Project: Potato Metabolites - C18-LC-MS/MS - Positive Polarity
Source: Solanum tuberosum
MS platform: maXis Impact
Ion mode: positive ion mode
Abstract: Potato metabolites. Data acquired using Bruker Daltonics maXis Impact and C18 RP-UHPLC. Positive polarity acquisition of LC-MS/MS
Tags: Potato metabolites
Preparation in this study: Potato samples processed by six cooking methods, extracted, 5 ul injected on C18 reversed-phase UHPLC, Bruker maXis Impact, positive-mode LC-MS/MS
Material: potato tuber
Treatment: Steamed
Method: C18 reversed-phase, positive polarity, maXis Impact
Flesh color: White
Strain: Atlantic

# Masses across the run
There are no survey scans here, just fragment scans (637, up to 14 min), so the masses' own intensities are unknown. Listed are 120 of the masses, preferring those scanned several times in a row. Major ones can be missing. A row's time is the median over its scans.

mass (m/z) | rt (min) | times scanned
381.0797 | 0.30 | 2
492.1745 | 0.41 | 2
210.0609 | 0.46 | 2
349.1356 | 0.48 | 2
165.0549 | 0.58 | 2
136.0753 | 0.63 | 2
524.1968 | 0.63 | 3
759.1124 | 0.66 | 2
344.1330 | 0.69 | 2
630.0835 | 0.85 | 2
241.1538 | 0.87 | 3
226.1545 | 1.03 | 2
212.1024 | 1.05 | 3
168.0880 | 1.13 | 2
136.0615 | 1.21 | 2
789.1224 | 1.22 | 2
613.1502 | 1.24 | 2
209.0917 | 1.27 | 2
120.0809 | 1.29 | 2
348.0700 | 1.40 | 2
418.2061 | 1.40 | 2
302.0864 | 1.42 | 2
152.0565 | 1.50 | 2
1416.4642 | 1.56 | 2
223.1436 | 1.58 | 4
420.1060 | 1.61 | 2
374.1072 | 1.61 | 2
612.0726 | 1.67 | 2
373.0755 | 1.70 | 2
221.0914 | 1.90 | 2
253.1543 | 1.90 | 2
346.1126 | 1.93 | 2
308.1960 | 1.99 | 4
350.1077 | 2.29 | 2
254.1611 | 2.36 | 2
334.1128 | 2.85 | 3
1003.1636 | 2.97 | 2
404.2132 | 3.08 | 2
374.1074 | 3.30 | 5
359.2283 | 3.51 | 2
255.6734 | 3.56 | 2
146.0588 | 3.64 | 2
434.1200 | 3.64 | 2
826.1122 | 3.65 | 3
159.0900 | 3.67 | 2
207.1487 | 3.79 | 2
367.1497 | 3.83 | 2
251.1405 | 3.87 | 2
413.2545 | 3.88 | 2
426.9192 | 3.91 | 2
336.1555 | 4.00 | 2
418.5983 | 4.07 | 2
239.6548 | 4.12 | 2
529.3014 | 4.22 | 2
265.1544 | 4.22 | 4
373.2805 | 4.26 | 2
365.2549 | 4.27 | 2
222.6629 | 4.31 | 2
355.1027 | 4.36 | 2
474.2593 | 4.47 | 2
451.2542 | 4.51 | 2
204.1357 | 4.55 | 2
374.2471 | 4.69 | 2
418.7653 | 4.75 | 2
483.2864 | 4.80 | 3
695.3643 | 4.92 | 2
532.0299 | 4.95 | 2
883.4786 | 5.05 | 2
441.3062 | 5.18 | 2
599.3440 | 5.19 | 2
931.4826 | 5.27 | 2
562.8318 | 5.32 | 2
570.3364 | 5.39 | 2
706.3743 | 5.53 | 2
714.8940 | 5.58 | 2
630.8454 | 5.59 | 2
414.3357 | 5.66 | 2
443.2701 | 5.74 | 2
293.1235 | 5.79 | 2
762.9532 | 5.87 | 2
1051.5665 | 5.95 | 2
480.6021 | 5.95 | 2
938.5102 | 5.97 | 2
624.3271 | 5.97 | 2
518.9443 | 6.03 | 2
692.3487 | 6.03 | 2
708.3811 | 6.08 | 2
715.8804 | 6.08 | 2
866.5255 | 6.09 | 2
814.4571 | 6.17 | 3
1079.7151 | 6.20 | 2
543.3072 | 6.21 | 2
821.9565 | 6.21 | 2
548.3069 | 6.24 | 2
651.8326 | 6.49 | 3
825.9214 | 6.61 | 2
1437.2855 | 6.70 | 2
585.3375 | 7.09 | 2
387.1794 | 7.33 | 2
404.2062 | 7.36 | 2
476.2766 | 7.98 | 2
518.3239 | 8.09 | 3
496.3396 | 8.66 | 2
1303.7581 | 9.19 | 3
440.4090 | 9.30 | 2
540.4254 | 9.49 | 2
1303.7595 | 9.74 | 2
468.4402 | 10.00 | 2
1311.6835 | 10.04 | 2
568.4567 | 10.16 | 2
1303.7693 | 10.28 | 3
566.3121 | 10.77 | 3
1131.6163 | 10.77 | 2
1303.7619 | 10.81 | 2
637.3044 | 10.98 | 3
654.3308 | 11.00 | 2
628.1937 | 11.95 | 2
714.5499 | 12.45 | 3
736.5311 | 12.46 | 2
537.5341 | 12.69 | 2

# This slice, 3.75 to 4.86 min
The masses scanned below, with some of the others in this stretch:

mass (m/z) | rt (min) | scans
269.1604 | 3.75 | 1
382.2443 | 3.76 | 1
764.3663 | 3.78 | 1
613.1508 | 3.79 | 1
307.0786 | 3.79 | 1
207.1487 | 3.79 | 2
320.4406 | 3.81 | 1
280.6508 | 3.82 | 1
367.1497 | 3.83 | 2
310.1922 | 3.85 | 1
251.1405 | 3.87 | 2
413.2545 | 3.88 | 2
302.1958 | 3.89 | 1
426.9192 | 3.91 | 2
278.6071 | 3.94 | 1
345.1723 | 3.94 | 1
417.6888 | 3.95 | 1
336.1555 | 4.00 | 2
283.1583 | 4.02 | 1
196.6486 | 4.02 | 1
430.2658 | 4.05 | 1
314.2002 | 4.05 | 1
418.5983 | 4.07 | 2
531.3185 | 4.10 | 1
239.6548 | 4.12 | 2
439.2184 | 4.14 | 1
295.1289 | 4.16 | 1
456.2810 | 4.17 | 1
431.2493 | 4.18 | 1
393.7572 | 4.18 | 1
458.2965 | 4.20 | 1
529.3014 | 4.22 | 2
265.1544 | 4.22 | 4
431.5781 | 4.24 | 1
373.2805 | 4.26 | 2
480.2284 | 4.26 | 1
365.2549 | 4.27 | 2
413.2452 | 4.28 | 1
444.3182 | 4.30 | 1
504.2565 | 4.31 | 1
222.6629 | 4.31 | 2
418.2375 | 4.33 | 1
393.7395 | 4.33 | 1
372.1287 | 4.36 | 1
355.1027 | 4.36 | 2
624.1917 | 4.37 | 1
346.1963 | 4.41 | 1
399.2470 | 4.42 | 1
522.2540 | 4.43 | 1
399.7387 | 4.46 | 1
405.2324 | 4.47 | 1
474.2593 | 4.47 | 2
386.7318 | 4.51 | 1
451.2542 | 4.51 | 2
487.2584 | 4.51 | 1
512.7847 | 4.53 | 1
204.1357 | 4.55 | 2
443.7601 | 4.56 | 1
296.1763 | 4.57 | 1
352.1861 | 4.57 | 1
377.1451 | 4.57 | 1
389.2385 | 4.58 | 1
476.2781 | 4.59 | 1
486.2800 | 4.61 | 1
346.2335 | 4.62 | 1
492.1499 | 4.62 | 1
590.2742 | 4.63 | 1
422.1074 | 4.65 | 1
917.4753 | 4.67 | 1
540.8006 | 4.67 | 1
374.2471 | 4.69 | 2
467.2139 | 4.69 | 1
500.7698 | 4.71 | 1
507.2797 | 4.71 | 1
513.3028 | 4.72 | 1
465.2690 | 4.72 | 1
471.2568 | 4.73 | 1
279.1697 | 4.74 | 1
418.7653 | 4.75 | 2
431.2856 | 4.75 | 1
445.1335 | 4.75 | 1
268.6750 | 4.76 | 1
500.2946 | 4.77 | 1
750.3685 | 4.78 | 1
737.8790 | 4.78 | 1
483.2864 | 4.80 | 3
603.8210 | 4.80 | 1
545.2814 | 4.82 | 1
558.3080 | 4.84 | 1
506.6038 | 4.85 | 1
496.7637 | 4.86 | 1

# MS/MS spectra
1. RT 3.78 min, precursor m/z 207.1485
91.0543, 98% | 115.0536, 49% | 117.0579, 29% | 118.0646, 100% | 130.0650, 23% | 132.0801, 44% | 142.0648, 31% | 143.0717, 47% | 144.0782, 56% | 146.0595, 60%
C12H19N2O+; most likely C12H18N2O as [M+H]+. No structure assigned. A better scan would help confirm this. Estimated probability 0.79.
Peak formulas, by exact mass:
143.0717 C10H9N+•
132.0801 C9H10N+ (C3H9NO lost)
130.0650 C9H8N+
118.0646 C8H8N+ (C4H11NO lost)
117.0579 C8H7N+•
115.0536 C9H7+
91.0543 C7H7+ (C5H12N2O lost)
Chance of each structure for C12H18N2O [M+H]+:
N-(4-aminobutyl)-2-phenylacetamide, NCCCCNC(=O)Cc1ccccc1 (in silico): 0.15
none of these: 0.85

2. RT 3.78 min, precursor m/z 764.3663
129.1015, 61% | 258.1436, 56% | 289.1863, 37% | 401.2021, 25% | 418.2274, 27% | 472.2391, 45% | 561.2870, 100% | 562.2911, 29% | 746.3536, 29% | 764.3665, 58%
C31H54N7O15+; most likely C31H53N7O15 as [M+H]+. No structure assigned. Estimated probability 0.99.
Peak formulas, by exact mass:
764.3665 C31H54N7O15+ (precursor)
746.3536 C31H52N7O14+ (H2O lost)
561.2870 C23H41N6O10+
289.1863 C12H25N4O4+
258.1436 C11H20N3O4+
Chance of each structure for C31H53N7O15 [M+H]+:
CC(=O)NC1C(O)OC(CO)C(O)C1OC(C)C(=O)NC(C)C(=O)NC(CCC(=O)NC(CCCCN)C(=O)NC(C)C(=O)NC(C)C(=O)O)C(=O)O: 0.52
none of these: 0.48

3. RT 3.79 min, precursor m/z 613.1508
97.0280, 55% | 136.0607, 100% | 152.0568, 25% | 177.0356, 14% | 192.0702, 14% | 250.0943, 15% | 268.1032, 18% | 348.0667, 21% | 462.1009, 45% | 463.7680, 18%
C20H26N10O11P+; most likely C20H25N10O11P as [M+H]+. No structure assigned. Estimated probability 0.79.
Peak formulas, by exact mass:
250.0943 C8H17N3O4P+
152.0568 C5H6N5O+
97.0280 C5H5O2+
Chance of each structure for C20H25N10O11P [M+H]+:
Nc1nc2c(ncn2C2OC(COP(=O)(O)OC3C(CO)OC(n4cnc5c(N)ncnc54)C3O)C(O)C2O)c(=O)[nH]1: 0.20
Nc1nc2c(ncn2C2OC(CO)C(O)C2OP(=O)(O)OCC2OC(n3cnc4c(N)ncnc43)C(O)C2O)c(=O)[nH]1: 0.15
Nc1nc2c(ncn2C2OC(CO)C(OP(=O)(O)OCC3OC(n4cnc5c(N)ncnc54)C(O)C3O)C2O)c(=O)[nH]1: 0.09
COC1OC(n2cnc3c(=O)[nH]c(N)nc32)C(O)C1OP(=O)(O)OCC1OC(n2cnc3c(N)ncnc32)C(O)C1O: 0.05
Nc1nc2c(ncn2C2OC(COP(=O)(O)OCC3OC(n4cnc5c(N)ncnc54)C(O)C3O)C(O)C2O)c(=O)[nH]1: 0.04
none of these: 0.47

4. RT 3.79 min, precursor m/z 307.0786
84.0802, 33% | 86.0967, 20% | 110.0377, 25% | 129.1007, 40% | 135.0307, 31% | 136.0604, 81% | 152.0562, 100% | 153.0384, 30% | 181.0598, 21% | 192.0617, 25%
Tentative composition C11H11N6O5+.

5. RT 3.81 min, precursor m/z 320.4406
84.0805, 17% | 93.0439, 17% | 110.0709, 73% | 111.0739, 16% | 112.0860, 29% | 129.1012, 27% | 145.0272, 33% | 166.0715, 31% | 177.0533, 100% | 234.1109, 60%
By mass alone: 112.0860 C5H10N3+, 110.0709 C5H8N3+, 93.0439 C5H5N2+, 84.0805 C5H10N+. Possible markers: 110.0709 (histidine immonium), 84.0805 (lysine or pipecolate immonium).

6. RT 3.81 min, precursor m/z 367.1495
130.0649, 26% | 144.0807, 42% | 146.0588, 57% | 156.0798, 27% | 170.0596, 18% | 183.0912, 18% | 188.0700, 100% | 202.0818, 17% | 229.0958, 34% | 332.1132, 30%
[M+H]+ of C17H22N2O7, probably 1-beta-D-Glucopyranosyl-L-tryptophan, NC(Cc1cn(C2OC(CO)C(O)C(O)C2O)c2ccccc12)C(=O)O. Estimated probability 0.70. Class: Nucleoside and nucleotide analogues.
Peak formulas, by exact mass:
332.1132 C17H18NO6+ (H2O + NH3 lost)
229.0958 C13H13N2O2+ (C4H10O5 lost)
188.0700 C11H10NO2+ (C6H13NO5 lost)
183.0912 C12H11N2+ (C5H12O7 lost)
170.0596 C11H8NO+ (C6H15NO6 lost)
156.0798 C11H10N+
146.0588 C9H8NO+
144.0807 C10H10N+
130.0649 C9H8N+ indolylmethyl (quinolinium)
Chance of each structure for C17H22N2O7 [M+H]+:
1-beta-D-Glucopyranosyl-L-tryptophan, NC(Cc1cn(C2OC(CO)C(O)C(O)C2O)c2ccccc12)C(=O)O: 0.70
Tryptophan 2-C-mannoside, NC(Cc1c(C2OC(CO)C(O)C(O)C2O)[nH]c2ccccc12)C(=O)O: 0.09
none of these: 0.21

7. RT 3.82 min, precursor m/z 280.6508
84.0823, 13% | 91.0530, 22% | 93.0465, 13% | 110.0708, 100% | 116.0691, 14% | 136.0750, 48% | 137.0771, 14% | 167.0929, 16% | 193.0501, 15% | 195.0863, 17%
Not annotated.

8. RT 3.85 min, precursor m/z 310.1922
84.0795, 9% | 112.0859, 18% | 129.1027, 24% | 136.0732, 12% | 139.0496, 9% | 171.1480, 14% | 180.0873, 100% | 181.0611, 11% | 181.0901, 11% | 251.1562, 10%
Unknown.

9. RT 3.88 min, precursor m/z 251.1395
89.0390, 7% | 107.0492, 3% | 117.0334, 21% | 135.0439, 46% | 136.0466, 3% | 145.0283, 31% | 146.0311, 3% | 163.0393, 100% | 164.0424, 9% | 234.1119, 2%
[M+H]+ of C13H18N2O3, probably Caffeoyl putrescin, NCCCCNC(=O)C=Cc1ccc(O)c(O)c1. Estimated probability 0.88. Class: Cinnamic acids and derivatives.
Peak formulas, by exact mass:
163.0393 C9H7O3+ caffeoyl acylium
135.0439 C8H7O2+ (C5H12N2O lost)
117.0334 C8H5O+ (C5H14N2O2 lost)
89.0390 C7H5+ (C6H14N2O3 lost)
Chance of each structure for C13H18N2O3 [M+H]+:
Caffeoyl putrescin, NCCCCNC(=O)C=Cc1ccc(O)c(O)c1: 0.88
none of these: 0.12

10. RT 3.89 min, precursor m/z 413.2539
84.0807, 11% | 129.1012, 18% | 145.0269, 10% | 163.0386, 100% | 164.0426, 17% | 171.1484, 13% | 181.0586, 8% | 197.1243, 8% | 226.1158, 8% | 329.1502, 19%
By mass alone: 84.0807 C5H10N+.

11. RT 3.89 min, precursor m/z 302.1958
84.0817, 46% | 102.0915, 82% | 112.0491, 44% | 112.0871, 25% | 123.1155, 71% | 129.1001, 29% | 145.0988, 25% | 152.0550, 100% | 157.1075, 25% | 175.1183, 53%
Tentative composition C15H28NO5+.

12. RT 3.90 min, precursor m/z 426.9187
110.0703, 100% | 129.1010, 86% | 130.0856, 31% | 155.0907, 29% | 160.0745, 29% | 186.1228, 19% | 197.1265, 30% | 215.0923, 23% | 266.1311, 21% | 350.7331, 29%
No confident match or formula.

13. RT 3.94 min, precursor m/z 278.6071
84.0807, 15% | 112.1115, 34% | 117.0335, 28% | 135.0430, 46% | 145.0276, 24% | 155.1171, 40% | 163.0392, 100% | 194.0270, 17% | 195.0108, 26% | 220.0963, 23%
Unassigned.

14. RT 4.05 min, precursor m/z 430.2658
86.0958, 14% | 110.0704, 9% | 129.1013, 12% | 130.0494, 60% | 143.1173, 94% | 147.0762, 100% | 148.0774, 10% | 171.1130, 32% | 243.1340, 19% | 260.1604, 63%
C19H36N5O6+; most likely C19H35N5O6 as [M+H]+. No structure assigned. Estimated probability 0.97. Class: Polypeptides.
Peak formulas, by exact mass:
260.1604 C11H22N3O4+ (C8H14N2O2 lost)
243.1340 C11H19N2O4+ (C8H17N3O2 lost)
171.1130 C8H15N2O2+
147.0762 C5H11N2O3+
143.1173 C7H15N2O+
130.0494 C5H8NO3+
110.0704 C5H8N3+
86.0958 C5H12N+
Chance of each structure for C19H35N5O6 [M+H]+:
CC(C)CC(NC(=O)C(NC(=O)C(C)N)C(C)C)C(=O)NC(CCC(N)=O)C(=O)O (in silico): 0.09
CCC(C)C(NC(=O)C(NC(=O)C(C)N)C(C)C)C(=O)NC(CCC(N)=O)C(=O)O (in silico): 0.03
none of these: 0.88

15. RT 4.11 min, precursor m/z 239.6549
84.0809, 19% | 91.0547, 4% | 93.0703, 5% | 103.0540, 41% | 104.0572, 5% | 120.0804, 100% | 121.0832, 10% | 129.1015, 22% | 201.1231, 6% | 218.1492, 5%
No confident match or formula.

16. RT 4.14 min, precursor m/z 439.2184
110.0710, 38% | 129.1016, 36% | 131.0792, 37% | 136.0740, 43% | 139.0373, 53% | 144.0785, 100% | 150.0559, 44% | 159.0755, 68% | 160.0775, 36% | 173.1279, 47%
By mass alone: 173.1279 C8H17N2O2+, 159.0755 C6H11N2O3+, 110.0710 C5H8N3+. Possible markers: 110.0710 (histidine immonium).

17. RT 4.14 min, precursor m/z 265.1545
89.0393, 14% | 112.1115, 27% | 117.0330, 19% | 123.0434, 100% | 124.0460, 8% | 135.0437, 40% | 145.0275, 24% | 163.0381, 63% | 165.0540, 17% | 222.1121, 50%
C14H21N2O3+; most likely C14H20N2O3 as [M+H]+. No structure assigned. Estimated probability 0.80.
Peak formulas, by exact mass:
222.1121 C12H16NO3+ (C2H5N lost)
165.0540 C9H9O3+ (C5H12N2 lost)
163.0381 C9H7O3+ (C5H14N2 lost)
145.0275 C9H5O2+
135.0437 C8H7O2+ (C6H14N2O lost)
123.0434 C7H7O2+ (C7H14N2O lost)
117.0330 C8H5O+ (C6H16N2O2 lost)
112.1115 C7H14N+ (C7H7NO3 lost)
89.0393 C7H5+ (C7H16N2O3 lost)
Chance of each structure for C14H20N2O3 [M+H]+:
N-(5-aminopentyl)-3-(3,4-dihydroxyphenyl)prop-2-enamide, NCCCCCNC(=O)C=Cc1ccc(O)c(O)c1 (in silico): 0.15
none of these: 0.85

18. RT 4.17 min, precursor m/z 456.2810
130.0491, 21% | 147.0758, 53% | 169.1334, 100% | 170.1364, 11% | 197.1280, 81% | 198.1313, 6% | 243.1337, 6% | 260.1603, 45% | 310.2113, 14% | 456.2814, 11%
C21H38N5O6+; most likely C21H37N5O6 as [M+H]+. No structure assigned. Estimated probability 1.00. Class: Polypeptides.
Peak formulas, by exact mass:
456.2814 C21H38N5O6+ (precursor)
310.2113 C16H28N3O3+ (C5H10N2O3 lost)
260.1603 C11H22N3O4+ (C10H16N2O2 lost)
243.1337 C11H19N2O4+
197.1280 C10H17N2O2+
169.1334 C9H17N2O+
147.0758 C5H11N2O3+
130.0491 C5H8NO3+
Chance of each structure for C21H37N5O6 [M+H]+:
CC(C)CC(NC(=O)C(NC(=O)C1CCCN1)C(C)C)C(=O)NC(CCC(N)=O)C(=O)O (in silico): 0.14
CCC(C)C(NC(=O)C(NC(=O)C1CCCN1)C(C)C)C(=O)NC(CCC(N)=O)C(=O)O (in silico): 0.07
none of these: 0.79

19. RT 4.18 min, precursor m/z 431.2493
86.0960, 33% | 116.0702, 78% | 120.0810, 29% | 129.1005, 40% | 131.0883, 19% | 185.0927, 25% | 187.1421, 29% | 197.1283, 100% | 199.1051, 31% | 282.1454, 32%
C19H35N4O7+; most likely C19H34N4O7 as [M+H]+. No structure assigned. Estimated probability 0.94.
Peak formulas, by exact mass:
197.1283 C10H17N2O2+
116.0702 C5H10NO2+
86.0960 C5H12N+
Chance of each structure for C19H34N4O7 [M+H]+:
CC(C)CC(N)C(=O)NC(C(=O)NC(C(=O)N1CCCC1C(=O)O)C(C)O)C(C)O (in silico): 0.07
CCC(C)C(N)C(=O)NC(C(=O)NC(C(=O)N1CCCC1C(=O)O)C(C)O)C(C)O (in silico): 0.04
none of these: 0.89

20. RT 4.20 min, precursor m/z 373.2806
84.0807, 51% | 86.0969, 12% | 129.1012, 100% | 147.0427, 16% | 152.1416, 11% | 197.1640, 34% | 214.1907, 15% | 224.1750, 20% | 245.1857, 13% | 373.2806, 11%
Tentatively Leu-Lys-Leu, CC(C)CC(N)C(=O)NC(CCCCN)C(=O)NC(CC(C)C)C(=O)O or a related isomer (C18H36N4O4, [M+H]+). Estimated probability 0.52.
Peak formulas, by exact mass:
373.2806 C18H37N4O4+ (precursor)
245.1857 C12H25N2O3+ (C6H12N2O lost)
224.1750 C12H22N3O+ (C6H15NO3 lost)
214.1907 C11H24N3O+ (C7H13NO3 lost)
197.1640 C11H21N2O+ (C7H16N2O3 lost)
147.0427 C7H5N3O+•
86.0969 C5H12N+
84.0807 C5H10N+

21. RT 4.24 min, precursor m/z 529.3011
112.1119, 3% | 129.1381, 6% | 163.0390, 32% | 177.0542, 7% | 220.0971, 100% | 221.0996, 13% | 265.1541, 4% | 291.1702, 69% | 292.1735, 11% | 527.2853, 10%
Comes out with scan 17, and together they fit one molecule, C14H20N2O3, as [M+H]+ there and [2M+H]+ here. The ion is then C28H41N4O6+.
Peak formulas, by exact mass:
291.1702 C16H23N2O3+
220.0971 C12H14NO3+
177.0542 C10H9O3+
163.0390 C9H7O3+
129.1381 C7H17N2+
Chance of each structure for C28H40N4O6 [M+H]+:
O=C(C=Cc1ccc(O)c(O)c1)NCCCNCCCCNCCCNC(=O)CCc1ccc(O)c(O)c1 (in silico): 0.11
NCCCN(CCCCNCCCNC(=O)C=Cc1ccc(O)c(O)c1)C(=O)CCc1ccc(O)c(O)c1 (in silico): 0.08
none of these: 0.81

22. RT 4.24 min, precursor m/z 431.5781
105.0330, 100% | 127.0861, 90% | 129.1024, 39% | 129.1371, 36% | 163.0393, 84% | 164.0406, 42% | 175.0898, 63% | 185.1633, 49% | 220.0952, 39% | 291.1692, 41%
By mass alone: 127.0861 C6H11N2O+.

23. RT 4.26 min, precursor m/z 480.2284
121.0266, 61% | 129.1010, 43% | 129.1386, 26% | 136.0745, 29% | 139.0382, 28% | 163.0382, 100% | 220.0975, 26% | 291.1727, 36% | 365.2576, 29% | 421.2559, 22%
By mass alone: 129.1386 C7H17N2+.

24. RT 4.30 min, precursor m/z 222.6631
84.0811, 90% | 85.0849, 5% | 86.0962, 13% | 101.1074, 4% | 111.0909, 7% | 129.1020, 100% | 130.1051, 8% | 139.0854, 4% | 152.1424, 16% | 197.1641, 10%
No confident match or formula.

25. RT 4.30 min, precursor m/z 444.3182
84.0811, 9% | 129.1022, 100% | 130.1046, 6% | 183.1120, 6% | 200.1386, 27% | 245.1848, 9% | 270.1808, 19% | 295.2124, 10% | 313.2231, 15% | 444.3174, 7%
C21H42N5O5+; most likely C21H41N5O5 as [M+H]+. No structure assigned. Estimated probability 0.98. Class: Polypeptides.
Peak formulas, by exact mass:
444.3174 C21H42N5O5+ (precursor)
313.2231 C15H29N4O3+ (C6H13NO2 lost)
295.2124 C15H27N4O2+ (C6H15NO3 lost)
270.1808 C13H24N3O3+ (C8H18N2O2 lost)
245.1848 C12H25N2O3+ (C9H17N3O2 lost)
200.1386 C9H18N3O2+
183.1120 C9H15N2O2+
84.0811 C5H10N+

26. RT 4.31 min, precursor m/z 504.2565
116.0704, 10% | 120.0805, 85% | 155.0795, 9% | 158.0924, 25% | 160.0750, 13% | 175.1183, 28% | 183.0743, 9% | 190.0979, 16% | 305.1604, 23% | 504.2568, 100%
C23H34N7O6+; most likely C23H33N7O6 as [M+H]+. No structure assigned. Estimated probability 0.92.
Peak formulas, by exact mass:
504.2568 C23H34N7O6+ (precursor)
305.1604 C15H21N4O3+ (C8H13N3O3 lost)
190.0979 C10H12N3O+
175.1183 C6H15N4O2+
160.0750 C10H10NO+
158.0924 C6H12N3O2+
155.0795 C5H9N5O+•
116.0704 C5H10NO2+
Chance of each structure for C23H33N7O6 [M+H]+:
CC(NC(=O)C1CCC(=O)N1)C(=O)NC(Cc1ccccc1)C(=O)NC(CCCNC(=N)N)C(=O)O (in silico): 0.22
none of these: 0.78

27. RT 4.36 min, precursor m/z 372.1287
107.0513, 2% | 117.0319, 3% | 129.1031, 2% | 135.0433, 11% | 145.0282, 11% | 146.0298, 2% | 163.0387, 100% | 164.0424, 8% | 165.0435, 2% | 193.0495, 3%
C16H22NO9+; most likely C16H18O9 as [M+NH4]+. No structure assigned. Estimated probability 0.99. Class: Cinnamic acids and derivatives.
Peak formulas, by exact mass:
163.0387 C9H7O3+
145.0282 C9H5O2+
135.0433 C8H7O2+

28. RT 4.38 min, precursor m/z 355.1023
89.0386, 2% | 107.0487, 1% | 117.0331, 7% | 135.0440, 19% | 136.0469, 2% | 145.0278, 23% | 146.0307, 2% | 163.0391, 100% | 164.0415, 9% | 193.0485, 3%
Elutes with scan 27, and together they fit one molecule, C16H18O9, as [M+NH4]+ there and [M+H]+ here. [M+H]+ of Chlorogenic Acid (C16H18O9); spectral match. O=C(C=Cc1ccc(O)c(O)c1)OC1CC(O)(C(=O)O)CC(O)C1O The isomer Cryptochlorogenic acid (O=C(C=Cc1ccc(O)c(O)c1)OC1C(O)CC(O)(C(=O)O)CC1O) fits about as well.
Peak formulas, by exact mass:
163.0391 C9H7O3+ (C7H12O6 lost)
145.0278 C9H5O2+
135.0440 C8H7O2+
117.0331 C8H5O+
107.0487 C7H7O+
89.0386 C7H5+

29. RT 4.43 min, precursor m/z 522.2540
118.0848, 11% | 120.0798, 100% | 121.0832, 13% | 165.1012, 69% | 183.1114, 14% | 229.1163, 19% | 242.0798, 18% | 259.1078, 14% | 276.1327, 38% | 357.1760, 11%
C24H36N5O8+; most likely C24H35N5O8 as [M+H]+. No structure assigned. Estimated probability 1.00.
Peak formulas, by exact mass:
357.1760 C15H25N4O6+ (C9H11NO2 lost)
276.1327 C14H18N3O3+
259.1078 C14H15N2O3+
242.0798 C14H12NO3+
229.1163 C8H15N5O3+•
183.1114 C7H13N5O+•
165.1012 C9H13N2O+
Chance of each structure for C24H35N5O8 [M+H]+:
CC(C)C(NC(=O)C(CCC(=O)O)NC(=O)C(CCC(N)=O)NC(=O)C(N)Cc1ccccc1)C(=O)O (in silico): 0.21
none of these: 0.79

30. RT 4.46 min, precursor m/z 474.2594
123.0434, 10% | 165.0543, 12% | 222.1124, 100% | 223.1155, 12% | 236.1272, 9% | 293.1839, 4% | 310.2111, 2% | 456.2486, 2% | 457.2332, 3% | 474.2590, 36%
[M+H]+ of C25H35N3O6, probably Di-dihydrocaffeoyl spermidine, O=C(CCc1ccc(O)c(O)c1)NCCCCNCCCNC(=O)CCc1ccc(O)c(O)c1. Estimated probability 0.81. Class: Phenols.
Peak formulas, by exact mass:
474.2590 C25H36N3O6+ (precursor)
236.1272 C13H18NO3+
222.1124 C12H16NO3+
165.0543 C9H9O3+
123.0434 C7H7O2+
Chance of each structure for C25H35N3O6 [M+H]+:
Di-dihydrocaffeoyl spermidine, O=C(CCc1ccc(O)c(O)c1)NCCCCNCCCNC(=O)CCc1ccc(O)c(O)c1: 0.81
NCCCCN(CCCNC(=O)CCc1ccc(O)c(O)c1)C(=O)CCc1ccc(O)c(O)c1: 0.06
NCCCNCCCCN(C(=O)CCc1ccc(O)c(O)c1)C(=O)CCc1ccc(O)c(O)c1: 0.03
NCCCN(CCCCNC(=O)CCc1ccc(O)c(O)c1)C(=O)CCc1ccc(O)c(O)c1: 0.03
none of these: 0.07

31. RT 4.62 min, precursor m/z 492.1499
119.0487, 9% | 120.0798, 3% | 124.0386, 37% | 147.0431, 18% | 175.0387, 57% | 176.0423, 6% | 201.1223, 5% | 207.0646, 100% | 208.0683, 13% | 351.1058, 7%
C23H26NO11+; most likely C23H25NO11 as [M+H]+. No structure assigned. Estimated probability 0.92.
Peak formulas, by exact mass:
351.1058 C17H19O8+ (C6H7NO3 lost)
207.0646 C11H11O4+
175.0387 C10H7O3+
147.0431 C9H7O2+
124.0386 C6H6NO2+
119.0487 C8H7O+
Chance of each structure for C23H25NO11 [M+H]+:
COc1cc(C=CC(=O)OCC2OC(OC(=O)c3cccnc3)C(O)C(O)C2O)cc(OC)c1O (in silico): 0.22
none of these: 0.78

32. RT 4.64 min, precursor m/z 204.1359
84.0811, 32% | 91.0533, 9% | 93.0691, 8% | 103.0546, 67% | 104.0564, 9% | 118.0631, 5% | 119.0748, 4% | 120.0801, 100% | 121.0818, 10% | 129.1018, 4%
By mass alone: 93.0691 C7H9+, 84.0811 C5H10N+. Possible markers: 84.0811 (lysine or pipecolate immonium).

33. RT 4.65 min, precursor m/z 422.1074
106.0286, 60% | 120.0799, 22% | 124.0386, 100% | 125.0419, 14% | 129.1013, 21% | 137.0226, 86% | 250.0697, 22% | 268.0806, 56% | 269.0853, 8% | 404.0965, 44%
C19H20NO10+; most likely C19H19NO10 as [M+H]+. No structure assigned. Estimated probability 0.91.
Peak formulas, by exact mass:
404.0965 C19H18NO9+ (H2O lost)
268.0806 C12H14NO6+ (C7H6O4 lost)
250.0697 C12H12NO5+ (C7H8O5 lost)
137.0226 C7H5O3+
124.0386 C6H6NO2+
106.0286 C6H4NO+

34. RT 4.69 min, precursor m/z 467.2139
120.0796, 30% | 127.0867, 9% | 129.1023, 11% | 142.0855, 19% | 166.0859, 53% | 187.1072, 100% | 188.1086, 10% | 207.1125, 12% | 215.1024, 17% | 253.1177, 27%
C21H31N4O8+; most likely C21H30N4O8 as [M+H]+. No structure assigned. Estimated probability 0.98.
Peak formulas, by exact mass:
253.1177 C12H17N2O4+
215.1024 C9H15N2O4+
207.1125 C11H15N2O2+
187.1072 C8H15N2O3+
166.0859 C9H12NO2+
142.0855 C7H12NO2+
127.0867 C6H11N2O+
Chance of each structure for C21H30N4O8 [M+H]+:
CC(C)C(NC(=O)C(N)CC(=O)O)C(=O)NC(CO)C(=O)NC(Cc1ccccc1)C(=O)O (in silico): 0.17
O=CNC(CCCCNCC(=O)O)C(=O)NC(CO)C(=O)NC(Cc1ccccc1)C(=O)O (in silico): 0.03
none of these: 0.80

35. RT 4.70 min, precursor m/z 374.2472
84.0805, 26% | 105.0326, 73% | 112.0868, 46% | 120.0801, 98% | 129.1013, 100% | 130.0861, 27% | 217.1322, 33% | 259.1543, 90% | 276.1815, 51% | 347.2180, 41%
By mass alone: 130.0861 C6H12NO2+, 112.0868 C5H10N3+, 84.0805 C5H10N+. Possible markers: 84.0805 (lysine or pipecolate immonium).

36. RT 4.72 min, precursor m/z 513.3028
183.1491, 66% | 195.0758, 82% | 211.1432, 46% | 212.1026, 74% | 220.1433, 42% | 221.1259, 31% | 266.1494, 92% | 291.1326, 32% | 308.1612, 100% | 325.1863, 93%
C23H41N6O7+; most likely C23H40N6O7 as [M+H]+. No structure assigned. Estimated probability 0.98. Class: Polypeptides.
Peak formulas, by exact mass:
325.1863 C15H25N4O4+ (C8H16N2O3 lost)
291.1326 C15H19N2O4+
266.1494 C13H20N3O3+
220.1433 C12H18N3O+
212.1026 C9H14N3O3+
211.1432 C11H19N2O2+
195.0758 C9H11N2O3+
183.1491 C10H19N2O+

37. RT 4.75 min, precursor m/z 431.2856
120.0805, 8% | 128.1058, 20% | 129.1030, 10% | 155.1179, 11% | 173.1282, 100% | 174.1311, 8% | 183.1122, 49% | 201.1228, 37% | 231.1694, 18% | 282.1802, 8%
C20H39N4O6+; most likely C20H38N4O6 as [M+H]+. No structure assigned. Estimated probability 0.98.
Peak formulas, by exact mass:
282.1802 C14H24N3O3+ (C6H15NO3 lost)
231.1694 C11H23N2O3+
201.1228 C9H17N2O3+
183.1122 C9H15N2O2+
173.1282 C8H17N2O2+
155.1179 C8H15N2O+

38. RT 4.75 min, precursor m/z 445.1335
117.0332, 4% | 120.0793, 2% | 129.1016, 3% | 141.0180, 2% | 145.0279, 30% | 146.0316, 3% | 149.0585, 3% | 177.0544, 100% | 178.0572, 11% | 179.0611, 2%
C19H25O12+; most likely C19H24O12 as [M+H]+. No structure assigned. Estimated probability 0.99. Class: Organooxygen compounds.
Peak formulas, by exact mass:
177.0544 C10H9O3+
145.0279 C9H5O2+
117.0332 C8H5O+

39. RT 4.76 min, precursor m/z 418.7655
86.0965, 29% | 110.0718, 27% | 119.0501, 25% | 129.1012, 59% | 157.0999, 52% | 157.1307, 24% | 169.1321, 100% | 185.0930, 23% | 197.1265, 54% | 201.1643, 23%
By mass alone: 86.0965 C5H12N+. Possible markers: 86.0965 (leucine or isoleucine immonium).

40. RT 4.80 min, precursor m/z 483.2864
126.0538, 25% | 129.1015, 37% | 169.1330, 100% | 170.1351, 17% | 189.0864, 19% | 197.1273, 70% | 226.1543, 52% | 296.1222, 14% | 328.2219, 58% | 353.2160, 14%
Not annotated.

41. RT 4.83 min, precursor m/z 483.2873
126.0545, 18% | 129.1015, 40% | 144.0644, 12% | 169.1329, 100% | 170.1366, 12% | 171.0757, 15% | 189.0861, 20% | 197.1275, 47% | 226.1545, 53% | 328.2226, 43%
By mass alone: 171.0757 C7H11N2O3+, 126.0545 C6H8NO2+.

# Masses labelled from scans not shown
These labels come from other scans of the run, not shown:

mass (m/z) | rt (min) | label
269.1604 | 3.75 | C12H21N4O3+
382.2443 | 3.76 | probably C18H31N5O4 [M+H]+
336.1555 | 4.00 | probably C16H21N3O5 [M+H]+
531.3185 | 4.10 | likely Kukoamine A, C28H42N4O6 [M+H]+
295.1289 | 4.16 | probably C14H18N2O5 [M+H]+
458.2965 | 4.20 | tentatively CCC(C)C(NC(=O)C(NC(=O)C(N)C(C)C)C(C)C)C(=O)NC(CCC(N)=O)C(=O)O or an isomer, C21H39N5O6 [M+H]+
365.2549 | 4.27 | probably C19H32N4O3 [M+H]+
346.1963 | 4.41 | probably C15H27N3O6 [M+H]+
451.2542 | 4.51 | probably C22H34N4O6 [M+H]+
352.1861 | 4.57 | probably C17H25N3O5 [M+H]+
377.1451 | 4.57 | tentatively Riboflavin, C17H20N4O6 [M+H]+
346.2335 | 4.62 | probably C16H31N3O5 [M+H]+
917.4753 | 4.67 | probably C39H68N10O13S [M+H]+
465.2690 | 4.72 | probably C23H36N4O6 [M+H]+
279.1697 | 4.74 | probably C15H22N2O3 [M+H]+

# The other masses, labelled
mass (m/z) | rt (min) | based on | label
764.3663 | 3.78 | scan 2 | probably C31H53N7O15 [M+H]+
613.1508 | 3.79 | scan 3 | probably C20H25N10O11P [M+H]+
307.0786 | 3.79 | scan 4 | tentatively C11H11N6O5+
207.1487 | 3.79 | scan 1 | probably C12H18N2O [M+H]+
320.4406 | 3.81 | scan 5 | unknown
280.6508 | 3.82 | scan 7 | unknown
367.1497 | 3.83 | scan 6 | likely 1-beta-D-Glucopyranosyl-L-tryptophan, C17H22N2O7 [M+H]+
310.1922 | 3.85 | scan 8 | unknown
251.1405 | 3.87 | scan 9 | likely Caffeoyl putrescin, C13H18N2O3 [M+H]+
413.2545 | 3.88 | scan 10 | unknown
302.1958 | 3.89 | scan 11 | tentatively C15H28NO5+
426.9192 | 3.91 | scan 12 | unknown
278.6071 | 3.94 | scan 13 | unknown
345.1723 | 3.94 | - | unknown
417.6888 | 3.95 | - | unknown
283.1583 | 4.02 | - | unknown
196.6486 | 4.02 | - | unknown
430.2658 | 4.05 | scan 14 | probably C19H35N5O6 [M+H]+
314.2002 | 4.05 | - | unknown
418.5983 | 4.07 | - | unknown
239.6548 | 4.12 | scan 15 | unknown
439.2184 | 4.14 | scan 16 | unknown
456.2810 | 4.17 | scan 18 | probably C21H37N5O6 [M+H]+
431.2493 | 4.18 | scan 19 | probably C19H34N4O7 [M+H]+
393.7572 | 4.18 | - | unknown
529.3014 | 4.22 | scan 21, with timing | probably [2M+H]+ of the molecule that gives 265.1544 (C14H20N2O3)
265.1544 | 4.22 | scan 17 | probably C14H20N2O3 [M+H]+
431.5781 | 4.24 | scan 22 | unknown
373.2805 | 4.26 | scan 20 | tentatively Leu-Lys-Leu or an isomer, C18H36N4O4 [M+H]+
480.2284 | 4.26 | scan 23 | unknown
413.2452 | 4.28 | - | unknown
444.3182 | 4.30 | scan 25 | probably C21H41N5O5 [M+H]+
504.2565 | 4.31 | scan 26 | probably C23H33N7O6 [M+H]+
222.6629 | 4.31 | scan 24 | unknown
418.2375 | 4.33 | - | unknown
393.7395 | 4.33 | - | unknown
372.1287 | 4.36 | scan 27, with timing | probably [M+NH4]+ of the molecule that gives 355.1027 (putatively Chlorogenic Acid or an isomer)
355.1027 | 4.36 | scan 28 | putatively Chlorogenic Acid or an isomer, C16H18O9 [M+H]+
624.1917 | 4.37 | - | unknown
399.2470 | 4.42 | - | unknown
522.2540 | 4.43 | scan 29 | probably C24H35N5O8 [M+H]+
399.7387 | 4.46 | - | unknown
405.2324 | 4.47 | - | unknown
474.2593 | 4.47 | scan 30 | likely Di-dihydrocaffeoyl spermidine, C25H35N3O6 [M+H]+
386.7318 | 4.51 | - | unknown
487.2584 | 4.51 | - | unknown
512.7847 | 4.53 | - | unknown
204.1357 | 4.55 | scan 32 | unknown
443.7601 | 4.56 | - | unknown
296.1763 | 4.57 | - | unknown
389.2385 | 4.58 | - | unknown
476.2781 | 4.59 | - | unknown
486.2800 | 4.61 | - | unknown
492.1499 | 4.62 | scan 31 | probably C23H25NO11 [M+H]+
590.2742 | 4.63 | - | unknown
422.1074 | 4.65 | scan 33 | probably C19H19NO10 [M+H]+
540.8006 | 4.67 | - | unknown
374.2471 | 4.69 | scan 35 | unknown
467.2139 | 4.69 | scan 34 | probably C21H30N4O8 [M+H]+
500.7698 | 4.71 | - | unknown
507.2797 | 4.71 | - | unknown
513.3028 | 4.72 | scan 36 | probably C23H40N6O7 [M+H]+
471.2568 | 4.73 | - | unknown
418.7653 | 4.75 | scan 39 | unknown
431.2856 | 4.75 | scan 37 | probably C20H38N4O6 [M+H]+
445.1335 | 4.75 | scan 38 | probably C19H24O12 [M+H]+
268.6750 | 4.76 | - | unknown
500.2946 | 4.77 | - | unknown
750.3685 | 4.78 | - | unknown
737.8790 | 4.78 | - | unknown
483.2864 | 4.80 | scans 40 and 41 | unknown
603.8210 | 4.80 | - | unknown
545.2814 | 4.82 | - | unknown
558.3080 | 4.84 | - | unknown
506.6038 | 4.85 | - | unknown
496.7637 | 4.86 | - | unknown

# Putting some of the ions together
- At 4.22 min, 2 masses probably come from one molecule, C14H20N2O3: 265.1544 [M+H]+ and 529.3014 [2M+H]+.
- At 4.36 min, 2 masses probably come from one molecule, putatively Chlorogenic Acid or an isomer (C16H18O9): 355.1027 [M+H]+ and 372.1287 [M+NH4]+.